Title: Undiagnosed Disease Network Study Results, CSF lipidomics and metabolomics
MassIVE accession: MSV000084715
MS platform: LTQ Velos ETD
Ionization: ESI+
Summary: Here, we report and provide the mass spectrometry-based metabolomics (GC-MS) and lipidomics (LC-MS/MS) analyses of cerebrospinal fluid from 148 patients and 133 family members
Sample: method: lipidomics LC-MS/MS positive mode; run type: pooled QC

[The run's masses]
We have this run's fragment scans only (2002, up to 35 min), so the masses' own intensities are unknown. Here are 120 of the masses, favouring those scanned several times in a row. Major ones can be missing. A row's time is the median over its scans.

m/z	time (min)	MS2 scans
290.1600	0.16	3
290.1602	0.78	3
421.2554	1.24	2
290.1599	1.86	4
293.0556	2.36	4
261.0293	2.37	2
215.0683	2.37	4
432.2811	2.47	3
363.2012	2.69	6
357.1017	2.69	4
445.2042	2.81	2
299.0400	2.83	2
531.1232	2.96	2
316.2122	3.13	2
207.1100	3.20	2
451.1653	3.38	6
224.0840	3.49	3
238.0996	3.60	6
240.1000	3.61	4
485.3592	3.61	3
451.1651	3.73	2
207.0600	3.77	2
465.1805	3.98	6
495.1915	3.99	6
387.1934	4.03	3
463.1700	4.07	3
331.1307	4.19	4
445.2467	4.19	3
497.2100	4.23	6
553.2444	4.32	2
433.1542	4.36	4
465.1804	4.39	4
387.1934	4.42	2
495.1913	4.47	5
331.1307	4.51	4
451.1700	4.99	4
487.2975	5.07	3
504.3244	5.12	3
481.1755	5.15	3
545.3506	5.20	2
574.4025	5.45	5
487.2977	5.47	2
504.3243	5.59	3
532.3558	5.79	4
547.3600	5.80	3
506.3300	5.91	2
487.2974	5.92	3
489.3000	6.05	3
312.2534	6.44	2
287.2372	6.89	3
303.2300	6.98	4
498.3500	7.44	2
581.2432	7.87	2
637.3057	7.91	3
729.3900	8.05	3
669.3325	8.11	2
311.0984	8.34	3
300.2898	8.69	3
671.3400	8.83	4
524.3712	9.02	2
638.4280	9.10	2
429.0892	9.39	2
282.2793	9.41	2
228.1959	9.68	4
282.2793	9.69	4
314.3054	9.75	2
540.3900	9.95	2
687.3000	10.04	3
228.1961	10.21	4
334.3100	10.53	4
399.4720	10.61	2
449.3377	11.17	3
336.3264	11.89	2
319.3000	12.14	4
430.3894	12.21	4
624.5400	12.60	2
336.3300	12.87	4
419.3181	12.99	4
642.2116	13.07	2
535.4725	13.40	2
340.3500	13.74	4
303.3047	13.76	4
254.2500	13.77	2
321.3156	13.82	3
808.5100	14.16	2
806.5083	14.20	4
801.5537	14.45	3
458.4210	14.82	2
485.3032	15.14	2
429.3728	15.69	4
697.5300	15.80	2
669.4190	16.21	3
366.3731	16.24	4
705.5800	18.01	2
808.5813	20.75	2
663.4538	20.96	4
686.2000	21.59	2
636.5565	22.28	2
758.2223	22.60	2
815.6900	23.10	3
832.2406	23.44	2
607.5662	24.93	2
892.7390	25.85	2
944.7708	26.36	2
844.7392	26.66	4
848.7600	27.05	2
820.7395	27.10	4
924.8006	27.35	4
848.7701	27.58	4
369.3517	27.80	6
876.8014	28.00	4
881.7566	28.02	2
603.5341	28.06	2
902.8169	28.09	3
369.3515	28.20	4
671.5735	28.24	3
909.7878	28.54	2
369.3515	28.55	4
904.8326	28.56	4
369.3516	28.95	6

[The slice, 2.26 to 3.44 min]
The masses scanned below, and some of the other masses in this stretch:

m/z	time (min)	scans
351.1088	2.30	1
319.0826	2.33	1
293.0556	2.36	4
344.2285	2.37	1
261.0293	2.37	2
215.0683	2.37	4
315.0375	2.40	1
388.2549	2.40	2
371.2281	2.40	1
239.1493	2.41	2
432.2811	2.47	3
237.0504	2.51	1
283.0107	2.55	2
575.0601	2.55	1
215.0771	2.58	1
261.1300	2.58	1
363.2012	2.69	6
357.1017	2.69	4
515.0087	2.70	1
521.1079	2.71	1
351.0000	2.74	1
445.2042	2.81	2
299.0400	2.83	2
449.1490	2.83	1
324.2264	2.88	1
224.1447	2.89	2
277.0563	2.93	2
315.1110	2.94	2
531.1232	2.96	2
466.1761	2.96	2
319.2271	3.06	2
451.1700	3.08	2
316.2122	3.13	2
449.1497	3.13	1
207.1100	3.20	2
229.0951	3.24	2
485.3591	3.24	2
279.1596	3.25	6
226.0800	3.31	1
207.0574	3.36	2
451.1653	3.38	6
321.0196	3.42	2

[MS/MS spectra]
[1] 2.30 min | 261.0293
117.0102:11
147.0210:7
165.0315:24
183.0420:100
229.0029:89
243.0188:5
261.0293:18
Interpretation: Reads as metal adduct ion.

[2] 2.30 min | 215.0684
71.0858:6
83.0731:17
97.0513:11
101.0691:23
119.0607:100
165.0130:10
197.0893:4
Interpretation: Fragments with one fitting formula: 119.0607 C7H7N2+, 97.0513 C3H5N4+, 71.0858 C5H11+. Ranked ion formulas (unconfirmed): C9H7N6O+ 0.11. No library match.

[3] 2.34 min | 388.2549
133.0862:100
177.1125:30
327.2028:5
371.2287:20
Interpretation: [M+NH4]+ of C16H34O9: Octaethylene glycol, OCCOCCOCCOCCOCCOCCOCCOCCO.
Candidates for C16H34O9 [M+NH4]+, with the chance of each: Octaethylene glycol, OCCOCCOCCOCCOCCOCCOCCOCCO: 0.92; none of these: 0.08
Peak assignments: 371.2287 C16H35O9+; 327.2028 C14H31O8+ from *OCCOCCOCCOCCOCCOCCOCCO; 177.1125 C8H17O4+ from *CCOCCOCCOCCO; 133.0862 C6H13O3+ from *CCOCCOCCO

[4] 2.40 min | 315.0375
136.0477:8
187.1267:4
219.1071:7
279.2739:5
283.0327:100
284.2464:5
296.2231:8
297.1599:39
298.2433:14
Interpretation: Ion formula probably C7H18NaO8P2+. This scan alone may not settle the call.

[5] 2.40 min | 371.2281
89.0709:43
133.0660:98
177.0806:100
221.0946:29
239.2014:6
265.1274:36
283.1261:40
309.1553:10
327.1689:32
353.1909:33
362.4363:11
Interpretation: Elutes with scan 3, and together they fit one molecule, C16H34O9, as [M+NH4]+ there and [M+H]+ here. That would make the ion C16H35O9+.

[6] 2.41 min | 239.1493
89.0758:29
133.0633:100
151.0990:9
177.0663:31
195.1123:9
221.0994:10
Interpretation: The ion is C10H23O6+. This scan alone may not settle the call. Some main peaks are unassigned, so the spectrum may be mixed.

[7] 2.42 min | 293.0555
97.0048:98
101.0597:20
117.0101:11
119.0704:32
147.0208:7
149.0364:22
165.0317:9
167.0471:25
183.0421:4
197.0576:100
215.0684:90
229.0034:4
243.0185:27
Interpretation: Ion formula probably C7H19O8P2+. Another ion of the same compound would help confirm this.
Peak assignments: 243.0185 C6H13O6P2+; 229.0034 C5H11O6P2+; 197.0576 C6H14O5P+; 183.0421 C5H12O5P+; 167.0471 C5H12O4P+; 165.0317 C5H10O4P+; 149.0364 C5H10O3P+; 147.0208 C5H8O3P+; 119.0704 C5H11O3+; 101.0597 C5H9O2+; 97.0048 CH6O3P+

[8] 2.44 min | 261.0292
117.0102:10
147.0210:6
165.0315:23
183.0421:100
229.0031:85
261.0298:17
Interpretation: Reads as metal adduct ion.

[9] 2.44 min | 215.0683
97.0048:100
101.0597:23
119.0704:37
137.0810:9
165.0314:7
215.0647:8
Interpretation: Ion formula probably C6H16O6P+. Likely class: Organic phosphonic acids and derivatives.
Peak assignments: 165.0314 C5H10O4P+; 119.0704 C5H11O3+; 101.0597 C5H9O2+; 97.0048 CH6O3P+

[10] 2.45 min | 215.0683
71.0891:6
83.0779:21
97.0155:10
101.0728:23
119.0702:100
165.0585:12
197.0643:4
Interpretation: Fragments with one fitting formula: 119.0702 C5H11O3+. Ranked ion formulas (unconfirmed): C6H16O6P+ 0.13. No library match.

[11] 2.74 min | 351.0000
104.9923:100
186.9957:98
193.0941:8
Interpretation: Reads as salt cluster ion (C8H12O8Na5+).

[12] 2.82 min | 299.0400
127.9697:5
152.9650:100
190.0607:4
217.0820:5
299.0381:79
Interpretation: Reads as inorganic or metal-containing ion.

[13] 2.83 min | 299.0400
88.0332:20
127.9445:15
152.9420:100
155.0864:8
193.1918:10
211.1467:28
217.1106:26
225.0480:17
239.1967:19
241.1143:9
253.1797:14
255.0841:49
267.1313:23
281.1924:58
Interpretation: Reads as inorganic or metal-containing ion. This scan alone may not settle the call.

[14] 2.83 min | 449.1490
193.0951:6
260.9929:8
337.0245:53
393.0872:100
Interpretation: Losses from the precursor: C4H8 to 393.0872. Ranked ion formulas (unconfirmed): C20H25N4O6S+ 0.77. If right, neutral C20H24N4O6S, [M+H]+. Assuming C20H25N4O6S+: assigned product ions: 393.0872 C16H17N4O6S+, 337.0245 C12H9N4O6S+, 260.9929 C6H5N4O6S+. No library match.

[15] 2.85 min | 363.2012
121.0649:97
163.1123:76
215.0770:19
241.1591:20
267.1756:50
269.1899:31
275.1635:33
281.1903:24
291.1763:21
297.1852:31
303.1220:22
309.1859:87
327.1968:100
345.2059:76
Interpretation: Fragments with one fitting formula: 163.1123 C11H15O+, 121.0649 C8H9O+. Formula: undetermined. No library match.

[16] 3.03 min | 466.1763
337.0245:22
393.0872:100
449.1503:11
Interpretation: Losses from the precursor: NH3 to 449.1503. Ranked ion formulas (unconfirmed): C28H24N3O4+ 0.79. Assuming C28H24N3O4+: assigned ions: 449.1503 C28H21N2O4+, 393.0872 C24H13N2O4+. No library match.

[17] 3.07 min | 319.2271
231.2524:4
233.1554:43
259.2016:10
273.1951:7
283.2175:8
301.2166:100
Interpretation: C20H31O3+; most likely C20H30O3 as [M+H]+. No structure assigned.
Peak assignments: 301.2166 C20H29O2+

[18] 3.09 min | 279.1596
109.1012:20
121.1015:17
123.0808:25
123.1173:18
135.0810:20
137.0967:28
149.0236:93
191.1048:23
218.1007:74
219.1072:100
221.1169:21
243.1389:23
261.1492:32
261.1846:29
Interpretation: The ion is C16H23O4+.
Peak assignments: 261.1492 C16H21O3+; 243.1389 C16H19O2+; 221.1169 C13H17O3+; 149.0236 C8H5O3+; 137.0967 C9H13O+; 135.0810 C9H11O+; 123.1173 C9H15+; 123.0808 C8H11O+; 121.1015 C9H13+; 109.1012 C8H13+

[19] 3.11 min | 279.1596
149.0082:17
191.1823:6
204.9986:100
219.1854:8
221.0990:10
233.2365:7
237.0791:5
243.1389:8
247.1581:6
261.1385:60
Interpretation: Ion formula probably C16H23O4+. This scan alone may not settle the call. Some main peaks are unassigned, so the spectrum may be mixed.

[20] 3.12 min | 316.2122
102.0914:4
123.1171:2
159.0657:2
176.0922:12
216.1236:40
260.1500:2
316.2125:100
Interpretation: [M+H]+ of C16H29NO5; best candidate, uncertain: COC(=O)CCC(=O)OCCN1C(C)(C)CC(O)CC1(C)C.
Candidates for C16H29NO5 [M+H]+, with the chance of each: COC(=O)CCC(=O)OCCN1C(C)(C)CC(O)CC1(C)C: 0.65; C=C(CC(=O)OC)OOCCN1C(C)(C)CC(O)CC1(C)C: 0.06; COC(=O)CCC(=O)OCCN1C(C)(C)CCC(O)C1(C)C: 0.03; none of these: 0.26
Peak assignments: 316.2125 C16H30NO5+ (precursor); 260.1500 C12H22NO5+; 216.1236 C10H18NO4+; 176.0922 C7H14NO4+; 159.0657 C7H11O4+; 123.1171 C9H15+; 102.0914 C5H12NO+

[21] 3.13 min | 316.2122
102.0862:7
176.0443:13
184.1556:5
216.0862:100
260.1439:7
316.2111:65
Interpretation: [M+H]+ of C16H29NO5; best candidate, uncertain: COC(=O)CCC(=O)OCCN1C(C)(C)CC(O)CC1(C)C. This scan alone may not settle the call.
Candidates for C16H29NO5 [M+H]+, with the chance of each: COC(=O)CCC(=O)OCCN1C(C)(C)CC(O)CC1(C)C: 0.60; C=C(CC(=O)OC)OOCCN1C(C)(C)CC(O)CC1(C)C: 0.05; COC(=O)CCC(=O)OCCN1C(C)(C)CCC(O)C1(C)C: 0.03; none of these: 0.32
Peak assignments: 316.2111 C16H30NO5+ (precursor); 216.0862 C9H14NO5+

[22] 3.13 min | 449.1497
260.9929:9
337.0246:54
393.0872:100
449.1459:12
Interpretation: Losses from the precursor: C4H8 to 393.0872. Ranked ion formulas (unconfirmed): C19H31O8P2+ 0.17. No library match.

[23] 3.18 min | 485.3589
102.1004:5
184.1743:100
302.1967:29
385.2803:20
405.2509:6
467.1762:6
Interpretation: The ion is C26H49N2O6+. This scan alone may not settle the call.

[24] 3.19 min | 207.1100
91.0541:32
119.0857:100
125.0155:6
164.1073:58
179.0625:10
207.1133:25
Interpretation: Formula: undetermined. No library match.

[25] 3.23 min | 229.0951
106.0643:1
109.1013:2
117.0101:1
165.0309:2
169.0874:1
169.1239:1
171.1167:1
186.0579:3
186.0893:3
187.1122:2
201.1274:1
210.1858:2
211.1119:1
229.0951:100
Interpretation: The ion is C11H14N2NaO2+. Another ion of the same compound would help confirm this.

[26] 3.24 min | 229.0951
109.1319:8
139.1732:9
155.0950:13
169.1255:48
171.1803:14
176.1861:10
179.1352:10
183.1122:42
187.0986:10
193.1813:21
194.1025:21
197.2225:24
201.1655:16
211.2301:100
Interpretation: The ion is C11H14N2NaO2+. Another ion of the same compound would help confirm this.

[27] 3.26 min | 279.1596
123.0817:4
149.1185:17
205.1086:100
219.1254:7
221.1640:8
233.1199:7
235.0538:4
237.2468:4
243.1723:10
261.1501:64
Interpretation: The ion is C16H23O4+. This scan alone may not settle the call.

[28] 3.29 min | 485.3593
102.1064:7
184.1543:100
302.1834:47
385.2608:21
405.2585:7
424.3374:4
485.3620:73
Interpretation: The ion is C26H49N2O6+. This scan alone may not settle the call.

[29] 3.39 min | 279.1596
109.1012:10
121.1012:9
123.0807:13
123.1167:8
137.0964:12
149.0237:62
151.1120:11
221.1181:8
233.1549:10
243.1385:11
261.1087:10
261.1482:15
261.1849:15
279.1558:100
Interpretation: C16H23O4+; most likely C16H22O4 as [M+H]+. No structure assigned. Likely class: Benzene and substituted derivatives.
Candidates for C16H22O4 [M+H]+, with the chance of each: Dibutyl phthalate, CCCCOC(=O)c1ccccc1C(=O)OCCCC: 0.13; Octyl hydrogen phthalate, CCCCCCCCOC(=O)c1ccccc1C(=O)O: 0.05; none of these: 0.82
Peak assignments: 261.1482 C16H21O3+; 243.1385 C16H19O2+; 233.1549 C15H21O2+; 221.1181 C13H17O3+; 151.1120 C10H15O+; 149.0237 C8H5O3+; 137.0964 C9H13O+; 123.1167 C9H15+; 123.0807 C8H11O+; 121.1012 C9H13+; 109.1012 C8H13+

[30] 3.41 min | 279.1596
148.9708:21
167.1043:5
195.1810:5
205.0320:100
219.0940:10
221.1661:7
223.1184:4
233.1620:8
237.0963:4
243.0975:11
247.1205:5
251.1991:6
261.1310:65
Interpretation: The ion is C16H23O4+. This scan alone may not settle the call. Some main peaks are unassigned, so the spectrum may be mixed.

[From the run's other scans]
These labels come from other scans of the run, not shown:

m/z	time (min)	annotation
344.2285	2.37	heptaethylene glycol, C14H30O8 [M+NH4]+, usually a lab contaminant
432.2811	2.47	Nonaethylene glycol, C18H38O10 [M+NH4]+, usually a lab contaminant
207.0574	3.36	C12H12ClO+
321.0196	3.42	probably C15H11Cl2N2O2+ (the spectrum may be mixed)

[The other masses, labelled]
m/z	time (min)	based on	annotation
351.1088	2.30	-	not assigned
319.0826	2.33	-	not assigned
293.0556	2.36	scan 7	tentatively C7H19O8P2+
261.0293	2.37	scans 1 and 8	probably a metal adduct ion
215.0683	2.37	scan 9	tentatively C6H16O6P+
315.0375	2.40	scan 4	tentatively C7H18NaO8P2+
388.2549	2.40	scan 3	Octaethylene glycol, C16H34O9 [M+NH4]+, usually a lab contaminant
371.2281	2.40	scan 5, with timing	probably [M+H]+ of the molecule that gives 388.2549 (Octaethylene glycol), usually a lab contaminant
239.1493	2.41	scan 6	probably C10H23O6+ (the spectrum may be mixed)
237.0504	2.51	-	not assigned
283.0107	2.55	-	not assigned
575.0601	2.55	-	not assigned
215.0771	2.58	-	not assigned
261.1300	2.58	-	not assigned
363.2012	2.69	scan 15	not assigned
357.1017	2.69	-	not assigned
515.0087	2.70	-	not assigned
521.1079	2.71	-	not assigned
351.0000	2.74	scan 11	probably a salt cluster ion
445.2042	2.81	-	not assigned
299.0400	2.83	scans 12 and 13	probably an inorganic or metal-containing ion
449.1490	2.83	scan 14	not assigned
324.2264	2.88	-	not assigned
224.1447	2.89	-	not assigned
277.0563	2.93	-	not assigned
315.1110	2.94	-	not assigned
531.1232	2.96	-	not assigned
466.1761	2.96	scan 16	not assigned
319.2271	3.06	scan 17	probably C20H30O3 [M+H]+
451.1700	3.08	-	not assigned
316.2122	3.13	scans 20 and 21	tentatively COC(=O)CCC(=O)OCCN1C(C)(C)CC(O)CC1(C)C, C16H29NO5 [M+H]+, usually a lab contaminant
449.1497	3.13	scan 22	not assigned
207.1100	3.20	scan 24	not assigned
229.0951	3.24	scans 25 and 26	probably C11H14N2NaO2+
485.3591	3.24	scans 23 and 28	probably C26H49N2O6+
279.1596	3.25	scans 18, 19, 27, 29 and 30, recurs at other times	probably C16H22O4 [M+H]+ (perhaps background, or a peak's tail)
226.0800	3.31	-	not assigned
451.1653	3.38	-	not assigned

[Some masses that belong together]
- At 2.40 min, 2 masses probably come from one molecule, Octaethylene glycol (C16H34O9), usually a lab contaminant: 388.2549 [M+NH4]+ and 371.2281 [M+H]+.